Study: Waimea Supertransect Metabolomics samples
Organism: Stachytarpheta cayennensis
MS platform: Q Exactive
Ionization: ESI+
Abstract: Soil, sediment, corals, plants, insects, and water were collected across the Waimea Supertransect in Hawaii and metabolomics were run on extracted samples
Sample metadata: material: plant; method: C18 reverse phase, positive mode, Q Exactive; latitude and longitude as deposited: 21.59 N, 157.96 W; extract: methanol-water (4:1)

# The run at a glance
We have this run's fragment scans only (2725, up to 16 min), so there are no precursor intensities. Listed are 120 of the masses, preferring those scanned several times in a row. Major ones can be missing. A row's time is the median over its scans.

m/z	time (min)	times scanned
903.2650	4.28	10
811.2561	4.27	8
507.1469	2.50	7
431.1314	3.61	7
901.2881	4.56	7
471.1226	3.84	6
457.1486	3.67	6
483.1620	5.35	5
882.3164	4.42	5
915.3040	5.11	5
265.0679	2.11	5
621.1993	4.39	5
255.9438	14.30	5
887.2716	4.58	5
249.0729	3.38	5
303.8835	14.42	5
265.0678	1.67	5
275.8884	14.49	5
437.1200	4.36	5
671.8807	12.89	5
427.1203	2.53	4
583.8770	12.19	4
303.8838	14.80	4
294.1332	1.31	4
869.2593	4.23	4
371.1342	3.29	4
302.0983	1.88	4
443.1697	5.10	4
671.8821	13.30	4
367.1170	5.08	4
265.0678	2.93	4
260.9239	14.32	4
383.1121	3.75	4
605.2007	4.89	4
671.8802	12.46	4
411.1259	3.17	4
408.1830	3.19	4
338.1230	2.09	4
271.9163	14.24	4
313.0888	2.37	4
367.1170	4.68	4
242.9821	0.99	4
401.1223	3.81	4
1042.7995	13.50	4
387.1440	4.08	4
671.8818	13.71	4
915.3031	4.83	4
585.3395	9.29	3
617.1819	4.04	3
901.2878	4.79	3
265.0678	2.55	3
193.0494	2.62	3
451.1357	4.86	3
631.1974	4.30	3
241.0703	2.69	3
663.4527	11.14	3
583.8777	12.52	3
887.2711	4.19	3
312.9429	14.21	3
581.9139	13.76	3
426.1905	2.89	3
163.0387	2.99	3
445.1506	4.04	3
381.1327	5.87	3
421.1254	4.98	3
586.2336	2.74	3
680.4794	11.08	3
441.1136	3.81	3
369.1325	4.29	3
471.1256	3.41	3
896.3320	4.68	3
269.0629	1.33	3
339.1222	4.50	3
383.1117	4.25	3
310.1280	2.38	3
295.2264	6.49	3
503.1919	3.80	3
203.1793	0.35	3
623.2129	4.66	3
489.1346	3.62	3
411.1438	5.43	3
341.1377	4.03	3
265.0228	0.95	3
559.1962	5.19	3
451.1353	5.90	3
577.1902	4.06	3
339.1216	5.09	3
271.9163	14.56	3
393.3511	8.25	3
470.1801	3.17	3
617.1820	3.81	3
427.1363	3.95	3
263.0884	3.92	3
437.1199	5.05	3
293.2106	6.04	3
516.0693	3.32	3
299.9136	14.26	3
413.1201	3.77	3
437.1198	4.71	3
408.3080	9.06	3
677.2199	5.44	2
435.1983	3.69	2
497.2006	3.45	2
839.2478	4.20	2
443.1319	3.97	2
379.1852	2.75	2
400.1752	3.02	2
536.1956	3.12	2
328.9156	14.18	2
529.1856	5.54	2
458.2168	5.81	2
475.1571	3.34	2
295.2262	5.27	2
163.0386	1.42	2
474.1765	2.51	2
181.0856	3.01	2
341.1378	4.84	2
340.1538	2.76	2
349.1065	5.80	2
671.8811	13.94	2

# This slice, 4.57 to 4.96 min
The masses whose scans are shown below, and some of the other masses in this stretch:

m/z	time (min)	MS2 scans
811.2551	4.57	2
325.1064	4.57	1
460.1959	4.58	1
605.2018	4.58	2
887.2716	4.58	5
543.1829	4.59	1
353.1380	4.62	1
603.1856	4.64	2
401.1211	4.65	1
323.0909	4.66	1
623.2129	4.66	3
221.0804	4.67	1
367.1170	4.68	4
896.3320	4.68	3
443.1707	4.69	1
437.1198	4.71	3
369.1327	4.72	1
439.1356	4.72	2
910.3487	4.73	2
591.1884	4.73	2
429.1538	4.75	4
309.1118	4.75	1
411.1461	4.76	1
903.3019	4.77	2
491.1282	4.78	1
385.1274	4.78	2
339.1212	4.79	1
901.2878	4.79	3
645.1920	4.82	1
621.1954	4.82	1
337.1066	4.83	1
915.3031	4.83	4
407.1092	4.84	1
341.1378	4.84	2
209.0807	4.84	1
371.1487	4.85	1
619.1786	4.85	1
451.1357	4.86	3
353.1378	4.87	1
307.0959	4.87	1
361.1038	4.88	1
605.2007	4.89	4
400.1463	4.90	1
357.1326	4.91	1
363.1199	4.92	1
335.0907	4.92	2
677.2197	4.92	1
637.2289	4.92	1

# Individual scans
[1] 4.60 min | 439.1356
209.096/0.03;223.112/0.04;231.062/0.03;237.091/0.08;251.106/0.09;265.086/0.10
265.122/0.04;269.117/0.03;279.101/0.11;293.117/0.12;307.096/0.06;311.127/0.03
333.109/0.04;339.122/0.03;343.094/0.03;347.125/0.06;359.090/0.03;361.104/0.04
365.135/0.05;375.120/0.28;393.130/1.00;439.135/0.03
Ion C22H24NaO8+, likely [M+Na]+ of C22H24O8; structure open. Estimated probability 0.71.
Candidates for C22H24O8 [M+Na]+, with the chance of each: 9% C=C(C)C1Cc2oc(cc2C(=O)OC)C(C(=C)C)C2C=C(C(=O)O2)C(OC=O)C1O (in silico) | 4% COCC1OC(=O)c2coc3c2C1(C)C1=C(C3O)C2CCC(=O)C2(C)CC1OC=O (in silico) | 87% other
Fragment ions: 439.135 = C22H24NaO8+ (precursor) | 393.130 = C21H22NaO6+ (CH2O2 lost) | 375.120 = C21H20NaO5+ (CH2O2 + H2O lost) | 293.117 = C19H17O3+ | 279.101 = C18H15O3+ | 265.086 = C17H13O3+ | 251.106 = C17H15O2+ | 237.091 = C16H13O2+ | 223.112 = C16H15O+

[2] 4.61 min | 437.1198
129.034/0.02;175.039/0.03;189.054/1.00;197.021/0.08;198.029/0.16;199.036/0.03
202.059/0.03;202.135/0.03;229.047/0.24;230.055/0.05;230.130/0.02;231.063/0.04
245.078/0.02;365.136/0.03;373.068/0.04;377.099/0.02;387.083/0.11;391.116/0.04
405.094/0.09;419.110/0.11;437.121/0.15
Ion C22H22NaO8+, likely [M+Na]+ of C22H22O8; structure open. Estimated probability 0.93.
Fragment ions: 437.121 = C22H22NaO8+ (precursor) | 419.110 = C22H20NaO7+ (H2O lost) | 405.094 = C21H18NaO7+ (CH4O lost) | 231.063 = C11H12NaO4+ | 229.047 = C11H10NaO4+ | 198.029 = C10H7NaO3+• | 197.021 = C10H6NaO3+ | 189.054 = C11H9O3+

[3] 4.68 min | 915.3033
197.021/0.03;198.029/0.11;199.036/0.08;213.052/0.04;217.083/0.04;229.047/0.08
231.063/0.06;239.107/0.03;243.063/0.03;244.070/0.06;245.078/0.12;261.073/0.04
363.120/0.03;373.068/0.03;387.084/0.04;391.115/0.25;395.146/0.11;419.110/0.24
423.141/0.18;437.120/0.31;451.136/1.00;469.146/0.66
Composition C46H52NaO18+; not identified further. Estimated probability 0.91.
Fragment ions: 469.146 = C23H26NaO9+ | 451.136 = C23H24NaO8+ | 437.120 = C22H22NaO8+ | 423.141 = C22H24NaO7+ | 419.110 = C22H20NaO7+ | 395.146 = C21H24NaO6+ | 391.115 = C21H20NaO6+ | 261.073 = C12H14NaO5+ | 245.078 = C12H14NaO4+ | 231.063 = C11H12NaO4+ | 229.047 = C11H10NaO4+ | 217.083 = C11H14NaO3+ | 213.052 = C11H10NaO3+ | 199.036 = C10H8NaO3+ | 198.029 = C10H7NaO3+•

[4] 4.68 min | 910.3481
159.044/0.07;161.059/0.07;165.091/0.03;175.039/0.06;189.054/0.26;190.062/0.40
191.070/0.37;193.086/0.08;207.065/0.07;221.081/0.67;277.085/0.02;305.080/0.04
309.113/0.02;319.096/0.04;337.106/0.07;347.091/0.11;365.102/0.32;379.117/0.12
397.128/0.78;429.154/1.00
Best ion formula, uncertain: C46H56NO18+. Another ion of the same compound would help confirm this. Estimated probability 0.89.
Fragment ions: 429.154 = C23H25O8+ | 397.128 = C22H21O7+ | 379.117 = C22H19O6+ | 365.102 = C21H17O6+ | 347.091 = C21H15O5+ | 221.081 = C12H13O4+ | 207.065 = C11H11O4+ | 193.086 = C11H13O3+ | 191.070 = C11H11O3+ | 190.062 = C11H10O3+• | 189.054 = C11H9O3+ | 175.039 = C10H7O3+ | 161.059 = C10H9O2+ | 159.044 = C10H7O2+

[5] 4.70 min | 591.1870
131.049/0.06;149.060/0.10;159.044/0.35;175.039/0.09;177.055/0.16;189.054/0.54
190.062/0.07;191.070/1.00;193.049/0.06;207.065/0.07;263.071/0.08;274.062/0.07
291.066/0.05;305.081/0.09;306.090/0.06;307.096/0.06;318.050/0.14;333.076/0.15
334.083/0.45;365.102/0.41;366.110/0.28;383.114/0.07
Candidate ion formulas, none certain: C33H27N4O7+ 0.10.

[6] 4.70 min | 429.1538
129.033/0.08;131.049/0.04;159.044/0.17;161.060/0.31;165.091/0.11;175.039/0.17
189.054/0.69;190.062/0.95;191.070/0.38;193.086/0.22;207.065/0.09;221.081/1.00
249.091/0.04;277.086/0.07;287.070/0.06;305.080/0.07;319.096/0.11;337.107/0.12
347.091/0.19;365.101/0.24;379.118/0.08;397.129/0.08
Composition C23H25O8+; not identified further. Estimated probability 0.93.
Fragment ions: 397.129 = C22H21O7+ (CH4O lost) | 379.118 = C22H19O6+ | 365.101 = C21H17O6+ | 347.091 = C21H15O5+ | 337.107 = C20H17O5+ (C3H8O3 lost) | 319.096 = C20H15O4+ | 277.086 = C18H13O3+ | 249.091 = C17H13O2+ | 221.081 = C12H13O4+ | 207.065 = C11H11O4+ | 193.086 = C11H13O3+ | 191.070 = C11H11O3+ | 190.062 = C11H10O3+• | 189.054 = C11H9O3+ | 175.039 = C10H7O3+ | 165.091 = C10H13O2+ | 161.060 = C10H9O2+ | 159.044 = C10H7O2+ | 131.049 = C9H7O+ | 129.033 = C9H5O+

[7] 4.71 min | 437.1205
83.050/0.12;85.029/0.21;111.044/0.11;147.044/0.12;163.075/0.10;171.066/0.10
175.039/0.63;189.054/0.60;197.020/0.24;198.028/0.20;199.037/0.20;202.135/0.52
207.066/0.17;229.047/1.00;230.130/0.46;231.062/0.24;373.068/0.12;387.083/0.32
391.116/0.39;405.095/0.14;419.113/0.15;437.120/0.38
Best ion formula, uncertain: C22H22NaO8+. Estimated probability 0.66.
Fragment ions: 437.120 = C22H22NaO8+ (precursor) | 405.095 = C21H18NaO7+ (CH4O lost) | 391.116 = C21H20NaO6+ (CH2O2 lost) | 231.062 = C11H12NaO4+ | 230.130 = C15H18O2+• | 229.047 = C11H10NaO4+ | 207.066 = C11H11O4+ | 202.135 = C14H18O+• | 199.037 = C10H8NaO3+ | 198.028 = C10H7NaO3+• | 189.054 = C11H9O3+ | 175.039 = C10H7O3+ | 171.066 = C8H11O4+ | 163.075 = C10H11O2+ | 147.044 = C9H7O2+ | 111.044 = C6H7O2+ | 85.029 = C4H5O2+ | 83.050 = C5H7O+

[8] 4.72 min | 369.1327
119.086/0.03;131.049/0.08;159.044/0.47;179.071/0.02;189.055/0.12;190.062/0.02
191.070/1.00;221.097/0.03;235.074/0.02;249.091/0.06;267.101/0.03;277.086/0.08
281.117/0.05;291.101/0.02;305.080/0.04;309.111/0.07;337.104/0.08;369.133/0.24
Composition C21H21O6+; not identified further. Estimated probability 0.99.
Fragment ions: 369.133 = C21H21O6+ (precursor) | 281.117 = C18H17O3+ (C3H4O3 lost) | 277.086 = C18H13O3+ (C3H8O3 lost) | 249.091 = C17H13O2+ | 191.070 = C11H11O3+ | 189.055 = C11H9O3+ | 159.044 = C10H7O2+ | 131.049 = C9H7O+

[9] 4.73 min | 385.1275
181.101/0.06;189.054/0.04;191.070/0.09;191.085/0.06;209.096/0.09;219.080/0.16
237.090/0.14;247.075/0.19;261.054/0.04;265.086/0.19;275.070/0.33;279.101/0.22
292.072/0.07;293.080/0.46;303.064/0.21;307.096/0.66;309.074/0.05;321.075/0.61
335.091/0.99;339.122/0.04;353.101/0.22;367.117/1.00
Ion C21H21O7+, likely [M+H]+ of C21H20O7; structure open. Estimated probability 0.71.
Fragment ions: 367.117 = C21H19O6+ (H2O lost) | 339.122 = C20H19O5+ (CH2O2 lost) | 335.091 = C20H15O5+ | 321.075 = C19H13O5+ | 307.096 = C19H15O4+ (C2H6O3 lost) | 293.080 = C18H13O4+ (C3H8O3 lost) | 279.101 = C18H15O3+ | 275.070 = C18H11O3+ | 265.086 = C17H13O3+ | 247.075 = C17H11O2+ | 237.090 = C16H13O2+ | 219.080 = C16H11O+ | 209.096 = C15H13O+ | 191.085 = C15H11+ | 191.070 = C11H11O3+ | 189.054 = C11H9O3+ | 181.101 = C14H13+

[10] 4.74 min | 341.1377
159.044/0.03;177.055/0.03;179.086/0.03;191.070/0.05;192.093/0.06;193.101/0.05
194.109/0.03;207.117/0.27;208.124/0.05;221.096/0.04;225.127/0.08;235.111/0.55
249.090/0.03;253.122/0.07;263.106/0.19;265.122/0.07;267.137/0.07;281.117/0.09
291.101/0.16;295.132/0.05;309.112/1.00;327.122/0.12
Ion C20H21O5+, likely [M+H]+ of C20H20O5; structure open. Estimated probability 0.75.
Fragment ions: 309.112 = C19H17O4+ (CH4O lost) | 291.101 = C19H15O3+ | 281.117 = C18H17O3+ (C2H4O2 lost) | 267.137 = C18H19O2+ (C2H2O3 lost) | 265.122 = C18H17O2+ (C2H4O3 lost) | 263.106 = C18H15O2+ (C2H6O3 lost) | 253.122 = C17H17O2+ (C3H4O3 lost) | 235.111 = C17H15O+ | 225.127 = C16H17O+ | 221.096 = C16H13O+ | 207.117 = C16H15+ | 193.101 = C15H13+ | 191.070 = C11H11O3+

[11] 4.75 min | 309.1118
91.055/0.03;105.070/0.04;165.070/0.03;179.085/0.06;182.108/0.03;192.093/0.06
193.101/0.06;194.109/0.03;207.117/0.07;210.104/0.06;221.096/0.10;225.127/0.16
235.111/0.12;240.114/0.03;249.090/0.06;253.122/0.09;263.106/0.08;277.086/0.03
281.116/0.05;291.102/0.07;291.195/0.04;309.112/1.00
Composition C19H17O4+; not identified further. Estimated probability 0.98.
Fragment ions: 309.112 = C19H17O4+ (precursor) | 291.102 = C19H15O3+ (H2O lost) | 277.086 = C18H13O3+ (CH4O lost) | 263.106 = C18H15O2+ (CH2O2 lost) | 253.122 = C17H17O2+ (C2O2 lost) | 240.114 = C16H16O2+• | 235.111 = C17H15O+ (C2H2O3 lost) | 225.127 = C16H17O+ (C3O3 lost) | 221.096 = C16H13O+ (C3H4O3 lost) | 210.104 = C15H14O+• | 207.117 = C16H15+ | 194.109 = C15H14+• | 193.101 = C15H13+ | 192.093 = C15H12+• | 182.108 = C14H14+• | 179.085 = C14H11+ | 165.070 = C13H9+ | 105.070 = C8H9+ | 91.055 = C7H7+

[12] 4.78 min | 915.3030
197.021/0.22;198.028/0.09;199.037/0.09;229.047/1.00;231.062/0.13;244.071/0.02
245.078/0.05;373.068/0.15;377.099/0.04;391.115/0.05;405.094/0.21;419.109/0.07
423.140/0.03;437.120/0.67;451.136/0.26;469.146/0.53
Best ion formula, uncertain: C46H52NaO18+. Estimated probability 0.80.
Fragment ions: 469.146 = C23H26NaO9+ | 451.136 = C23H24NaO8+ | 437.120 = C22H22NaO8+ | 405.094 = C21H18NaO7+ | 391.115 = C21H20NaO6+ | 377.099 = C20H18NaO6+ | 373.068 = C20H14NaO6+ | 245.078 = C12H14NaO4+ | 231.062 = C11H12NaO4+ | 229.047 = C11H10NaO4+ | 199.037 = C10H8NaO3+ | 197.021 = C10H6NaO3+

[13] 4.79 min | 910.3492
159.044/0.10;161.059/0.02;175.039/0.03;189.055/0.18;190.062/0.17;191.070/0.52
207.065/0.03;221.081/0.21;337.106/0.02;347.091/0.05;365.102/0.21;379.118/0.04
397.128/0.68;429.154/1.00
Best ion formula, uncertain: C46H56NO18+. Another ion of the same compound would help confirm this. Estimated probability 0.79.
Fragment ions: 429.154 = C23H25O8+ | 397.128 = C22H21O7+ | 365.102 = C21H17O6+ | 347.091 = C21H15O5+ | 221.081 = C12H13O4+ | 191.070 = C11H11O3+ | 190.062 = C11H10O3+• | 189.055 = C11H9O3+ | 159.044 = C10H7O2+

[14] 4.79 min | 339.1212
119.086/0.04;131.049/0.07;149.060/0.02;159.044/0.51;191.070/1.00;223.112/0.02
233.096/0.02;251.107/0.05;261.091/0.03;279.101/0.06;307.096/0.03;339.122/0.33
Composition C20H19O5+; not identified further. Estimated probability 0.99.
Fragment ions: 339.122 = C20H19O5+ (precursor) | 279.101 = C18H15O3+ (C2H4O2 lost) | 251.107 = C17H15O2+ (C3H4O3 lost) | 191.070 = C11H11O3+ | 159.044 = C10H7O2+ | 131.049 = C9H7O+

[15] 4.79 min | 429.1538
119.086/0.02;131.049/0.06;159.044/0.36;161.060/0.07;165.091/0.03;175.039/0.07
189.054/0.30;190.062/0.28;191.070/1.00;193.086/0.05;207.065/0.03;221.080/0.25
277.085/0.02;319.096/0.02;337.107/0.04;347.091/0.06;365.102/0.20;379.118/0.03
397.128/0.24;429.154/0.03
Composition C23H25O8+; not identified further. Estimated probability 0.93.
Fragment ions: 429.154 = C23H25O8+ (precursor) | 397.128 = C22H21O7+ (CH4O lost) | 365.102 = C21H17O6+ | 347.091 = C21H15O5+ | 221.080 = C12H13O4+ | 193.086 = C11H13O3+ | 191.070 = C11H11O3+ | 190.062 = C11H10O3+• | 189.054 = C11H9O3+ | 175.039 = C10H7O3+ | 161.060 = C10H9O2+ | 159.044 = C10H7O2+ | 131.049 = C9H7O+

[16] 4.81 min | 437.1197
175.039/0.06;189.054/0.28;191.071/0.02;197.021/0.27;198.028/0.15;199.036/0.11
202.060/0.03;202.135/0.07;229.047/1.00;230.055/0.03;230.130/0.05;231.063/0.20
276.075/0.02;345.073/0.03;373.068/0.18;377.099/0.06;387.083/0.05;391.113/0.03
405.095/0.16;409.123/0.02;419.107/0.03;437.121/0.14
Ion C22H22NaO8+, likely [M+Na]+ of C22H22O8; structure open. Estimated probability 0.91.
Fragment ions: 437.121 = C22H22NaO8+ (precursor) | 405.095 = C21H18NaO7+ (CH4O lost) | 377.099 = C20H18NaO6+ (C2H4O2 lost) | 231.063 = C11H12NaO4+ | 229.047 = C11H10NaO4+ | 199.036 = C10H8NaO3+ | 198.028 = C10H7NaO3+• | 197.021 = C10H6NaO3+ | 189.054 = C11H9O3+ | 175.039 = C10H7O3+

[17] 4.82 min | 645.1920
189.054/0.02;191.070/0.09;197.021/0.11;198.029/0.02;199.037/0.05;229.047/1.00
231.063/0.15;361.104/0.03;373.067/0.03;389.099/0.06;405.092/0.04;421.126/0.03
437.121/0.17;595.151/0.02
Best ion formula, uncertain: C33H34NaO12+. This scan alone may not settle the call. Estimated probability 0.72.
Fragment ions: 437.121 = C22H22NaO8+ | 389.099 = C21H18NaO6+ | 231.063 = C11H12NaO4+ | 229.047 = C11H10NaO4+ | 199.037 = C10H8NaO3+ | 197.021 = C10H6NaO3+ | 191.070 = C11H11O3+

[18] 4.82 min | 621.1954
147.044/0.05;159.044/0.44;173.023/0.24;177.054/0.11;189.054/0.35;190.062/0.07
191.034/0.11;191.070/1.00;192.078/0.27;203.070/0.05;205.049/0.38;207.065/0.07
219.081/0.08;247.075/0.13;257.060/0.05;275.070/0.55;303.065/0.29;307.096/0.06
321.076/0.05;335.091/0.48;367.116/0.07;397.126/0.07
Ion C33H33O12+, likely [M+H]+ of C33H32O12; structure open. Another ion of the same compound would help confirm this. Estimated probability 0.85.
Fragment ions: 321.076 = C19H13O5+ | 303.065 = C19H11O4+ | 275.070 = C18H11O3+ | 247.075 = C17H11O2+ | 219.081 = C16H11O+ | 207.065 = C11H11O4+ | 205.049 = C11H9O4+ | 203.070 = C12H11O3+ | 192.078 = C11H12O3+• | 191.070 = C11H11O3+ | 191.034 = C10H7O4+ | 189.054 = C11H9O3+ | 177.054 = C10H9O3+ | 159.044 = C10H7O2+ | 147.044 = C9H7O2+

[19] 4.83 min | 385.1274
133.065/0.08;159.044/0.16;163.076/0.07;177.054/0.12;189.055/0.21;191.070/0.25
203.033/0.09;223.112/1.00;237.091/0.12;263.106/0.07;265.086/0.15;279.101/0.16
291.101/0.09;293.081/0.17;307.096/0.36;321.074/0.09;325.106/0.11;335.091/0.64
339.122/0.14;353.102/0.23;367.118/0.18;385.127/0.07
Best ion formula, uncertain: C21H21O7+. Estimated probability 0.84.
Fragment ions: 385.127 = C21H21O7+ (precursor) | 367.118 = C21H19O6+ (H2O lost) | 353.102 = C20H17O6+ (CH4O lost) | 335.091 = C20H15O5+ | 307.096 = C19H15O4+ (C2H6O3 lost) | 293.081 = C18H13O4+ (C3H8O3 lost) | 291.101 = C19H15O3+ (C2H6O4 lost) | 265.086 = C17H13O3+ | 263.106 = C18H15O2+ | 237.091 = C16H13O2+ | 223.112 = C16H15O+ | 203.033 = C11H7O4+ | 191.070 = C11H11O3+ | 189.055 = C11H9O3+ | 177.054 = C10H9O3+ | 163.076 = C10H11O2+ | 159.044 = C10H7O2+ | 133.065 = C9H9O+

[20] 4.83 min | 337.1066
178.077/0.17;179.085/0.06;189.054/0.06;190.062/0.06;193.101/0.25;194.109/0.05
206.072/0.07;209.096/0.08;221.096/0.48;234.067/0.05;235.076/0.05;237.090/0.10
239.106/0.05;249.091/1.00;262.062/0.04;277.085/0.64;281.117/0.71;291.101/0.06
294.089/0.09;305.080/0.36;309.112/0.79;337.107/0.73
Best ion formula, uncertain: C20H17O5+. Estimated probability 0.66.
Fragment ions: 337.107 = C20H17O5+ (precursor) | 309.112 = C19H17O4+ (CO lost) | 305.080 = C19H13O4+ (CH4O lost) | 281.117 = C18H17O3+ (C2O2 lost) | 277.085 = C18H13O3+ (C2H4O2 lost) | 249.091 = C17H13O2+ (C3H4O3 lost) | 239.106 = C16H15O2+ (C4H2O3 lost) | 235.076 = C16H11O2+ | 221.096 = C16H13O+ | 209.096 = C15H13O+ | 193.101 = C15H13+ | 189.054 = C11H9O3+ | 179.085 = C14H11+ | 178.077 = C14H10+•

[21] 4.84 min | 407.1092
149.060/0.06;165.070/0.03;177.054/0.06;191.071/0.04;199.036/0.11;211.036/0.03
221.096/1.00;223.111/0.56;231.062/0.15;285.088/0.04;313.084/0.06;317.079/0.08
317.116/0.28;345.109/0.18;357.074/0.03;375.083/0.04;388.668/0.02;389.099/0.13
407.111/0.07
Comes out with scan 9, and the two masses fit one molecule, C21H20O7, as [M+H]+ there and [M+Na]+ here. The ion is then C21H20NaO7+.
Fragment ions: 407.111 = C21H20NaO7+ (precursor) | 389.099 = C21H18NaO6+ (H2O lost) | 317.116 = C19H18NaO3+ (C2H2O4 lost) | 317.079 = C18H14NaO4+ (C3H6O3 lost) | 313.084 = C19H14NaO3+ (C2H6O4 lost) | 231.062 = C11H12NaO4+ | 223.111 = C16H15O+ | 221.096 = C16H13O+ | 199.036 = C10H8NaO3+ | 191.071 = C11H11O3+ | 177.054 = C10H9O3+ | 149.060 = C9H9O2+

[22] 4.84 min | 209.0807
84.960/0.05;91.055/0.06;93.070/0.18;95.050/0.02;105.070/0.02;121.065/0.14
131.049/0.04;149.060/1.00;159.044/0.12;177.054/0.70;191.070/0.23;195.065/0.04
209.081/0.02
Composition C11H13O4+; not identified further. Estimated probability 1.00.
Fragment ions: 209.081 = C11H13O4+ (precursor) | 195.065 = C10H11O4+ (CH2 lost) | 191.070 = C11H11O3+ (H2O lost) | 177.054 = C10H9O3+ (CH4O lost) | 159.044 = C10H7O2+ | 149.060 = C9H9O2+ (C2H4O2 lost) | 121.065 = C8H9O+ (C3H4O3 lost) | 93.070 = C7H9+ | 91.055 = C7H7+

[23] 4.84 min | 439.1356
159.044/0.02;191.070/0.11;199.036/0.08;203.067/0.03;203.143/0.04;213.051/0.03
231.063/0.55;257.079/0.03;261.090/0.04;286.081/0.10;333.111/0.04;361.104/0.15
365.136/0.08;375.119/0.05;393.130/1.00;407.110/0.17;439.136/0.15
Composition C22H24NaO8+; not identified further. Estimated probability 0.92.
Fragment ions: 439.136 = C22H24NaO8+ (precursor) | 407.110 = C21H20NaO7+ (CH4O lost) | 393.130 = C21H22NaO6+ (CH2O2 lost) | 365.136 = C20H22NaO5+ (C2H2O3 lost) | 361.104 = C20H18NaO5+ (C2H6O3 lost) | 231.063 = C11H12NaO4+ | 203.143 = C14H19O+ | 199.036 = C10H8NaO3+ | 191.070 = C11H11O3+

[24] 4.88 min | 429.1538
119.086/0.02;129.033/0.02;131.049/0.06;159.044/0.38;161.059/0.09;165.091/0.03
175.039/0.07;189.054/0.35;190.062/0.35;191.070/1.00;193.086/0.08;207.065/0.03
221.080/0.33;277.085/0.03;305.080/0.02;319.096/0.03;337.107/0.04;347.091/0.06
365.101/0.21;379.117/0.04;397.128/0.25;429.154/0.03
Ion C23H25O8+, likely [M+H]+ of C23H24O8; structure open. Estimated probability 0.88.
Candidates for C23H24O8 [M+H]+, with the chance of each: 18% COC(=O)C=Cc1ccc(OCOc2ccc(C=CC(=O)OC)cc2OC)c(OC)c1 | 7% COC(=O)C=Cc1cc(OC)c2c(c1)C(C(=O)OC)C(c1ccc(OC)c(OC)c1)O2 | 75% other
Fragment ions: 429.154 = C23H25O8+ (precursor) | 397.128 = C22H21O7+ (CH4O lost) | 365.101 = C21H17O6+ | 347.091 = C21H15O5+ | 337.107 = C20H17O5+ (C3H8O3 lost) | 221.080 = C12H13O4+ | 193.086 = C11H13O3+ | 191.070 = C11H11O3+ | 190.062 = C11H10O3+• | 189.054 = C11H9O3+ | 175.039 = C10H7O3+ | 161.059 = C10H9O2+ | 159.044 = C10H7O2+ | 131.049 = C9H7O+

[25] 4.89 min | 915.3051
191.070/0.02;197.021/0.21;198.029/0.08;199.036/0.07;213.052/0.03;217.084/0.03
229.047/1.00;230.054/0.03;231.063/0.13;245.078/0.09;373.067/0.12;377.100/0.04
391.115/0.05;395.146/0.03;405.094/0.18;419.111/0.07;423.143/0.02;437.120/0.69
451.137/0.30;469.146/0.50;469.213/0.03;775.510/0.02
Best ion formula, uncertain: C46H52NaO18+. Estimated probability 0.80.
Fragment ions: 469.146 = C23H26NaO9+ | 451.137 = C23H24NaO8+ | 437.120 = C22H22NaO8+ | 419.111 = C22H20NaO7+ | 405.094 = C21H18NaO7+ | 391.115 = C21H20NaO6+ | 377.100 = C20H18NaO6+ | 245.078 = C12H14NaO4+ | 231.063 = C11H12NaO4+ | 229.047 = C11H10NaO4+ | 199.036 = C10H8NaO3+ | 197.021 = C10H6NaO3+

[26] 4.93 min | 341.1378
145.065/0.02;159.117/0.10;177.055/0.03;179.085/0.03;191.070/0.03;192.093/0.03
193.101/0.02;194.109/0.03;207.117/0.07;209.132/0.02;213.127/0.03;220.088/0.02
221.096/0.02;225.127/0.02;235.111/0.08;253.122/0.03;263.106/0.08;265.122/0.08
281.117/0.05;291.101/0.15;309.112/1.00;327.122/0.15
Composition C20H21O5+; not identified further. Estimated probability 1.00.
Fragment ions: 309.112 = C19H17O4+ (CH4O lost) | 291.101 = C19H15O3+ | 281.117 = C18H17O3+ (C2H4O2 lost) | 265.122 = C18H17O2+ (C2H4O3 lost) | 263.106 = C18H15O2+ (C2H6O3 lost) | 235.111 = C17H15O+ | 207.117 = C16H15+ | 159.117 = C12H15+

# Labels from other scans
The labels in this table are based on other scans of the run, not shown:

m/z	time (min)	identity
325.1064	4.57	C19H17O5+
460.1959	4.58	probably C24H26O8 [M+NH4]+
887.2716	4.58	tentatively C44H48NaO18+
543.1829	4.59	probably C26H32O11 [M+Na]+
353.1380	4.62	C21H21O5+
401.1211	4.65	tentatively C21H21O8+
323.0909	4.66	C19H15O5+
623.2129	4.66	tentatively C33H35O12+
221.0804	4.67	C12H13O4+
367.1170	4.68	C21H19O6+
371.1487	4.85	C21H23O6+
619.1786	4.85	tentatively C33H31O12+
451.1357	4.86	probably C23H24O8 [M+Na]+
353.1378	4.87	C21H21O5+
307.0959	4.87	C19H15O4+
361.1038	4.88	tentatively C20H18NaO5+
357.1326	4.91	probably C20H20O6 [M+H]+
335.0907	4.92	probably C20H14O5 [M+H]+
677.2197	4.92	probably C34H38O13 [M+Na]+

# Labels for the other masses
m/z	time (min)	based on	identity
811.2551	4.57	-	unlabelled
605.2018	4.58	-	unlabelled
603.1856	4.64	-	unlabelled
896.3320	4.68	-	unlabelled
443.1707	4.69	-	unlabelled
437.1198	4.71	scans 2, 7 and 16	probably C22H22O8 [M+Na]+
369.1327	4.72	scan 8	C21H21O6+
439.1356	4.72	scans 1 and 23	probably C22H24O8 [M+Na]+
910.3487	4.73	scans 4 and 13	tentatively C46H56NO18+
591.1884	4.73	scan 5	unlabelled
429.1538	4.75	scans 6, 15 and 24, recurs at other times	probably C23H24O8 [M+H]+ (perhaps background, or a peak's tail)
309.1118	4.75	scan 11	C19H17O4+
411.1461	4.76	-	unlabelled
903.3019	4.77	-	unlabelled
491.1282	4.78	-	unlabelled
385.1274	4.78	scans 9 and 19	probably C21H20O7 [M+H]+
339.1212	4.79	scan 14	C20H19O5+
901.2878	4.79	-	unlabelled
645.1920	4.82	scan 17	tentatively C33H34NaO12+
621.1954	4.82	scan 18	probably C33H32O12 [M+H]+
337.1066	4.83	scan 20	tentatively C20H17O5+
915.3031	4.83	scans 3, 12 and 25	C46H52NaO18+
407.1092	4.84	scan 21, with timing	probably [M+Na]+ of the molecule that gives 385.1274 (C21H20O7)
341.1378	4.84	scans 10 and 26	probably C20H20O5 [M+H]+
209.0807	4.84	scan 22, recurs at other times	C11H13O4+ (perhaps background, or a peak's tail)
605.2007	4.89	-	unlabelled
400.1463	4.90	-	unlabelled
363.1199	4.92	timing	probably [M+Na]+ of the molecule that gives 341.1378 (C20H20O5)
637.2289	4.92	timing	probably [M+H-H2O]+ of the molecule that gives 677.2197 (C34H38O13)

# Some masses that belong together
- At 4.78 min, 2 masses probably come from one molecule, C21H20O7: 385.1274 [M+H]+ and 407.1092 [M+Na]+.
- At 4.84 min, 2 masses probably come from one molecule, C20H20O5: 341.1378 [M+H]+ and 363.1199 [M+Na]+.
- At 4.92 min, 2 masses probably come from one molecule, C34H38O13: 677.2197 [M+Na]+ and 637.2289 [M+H-H2O]+.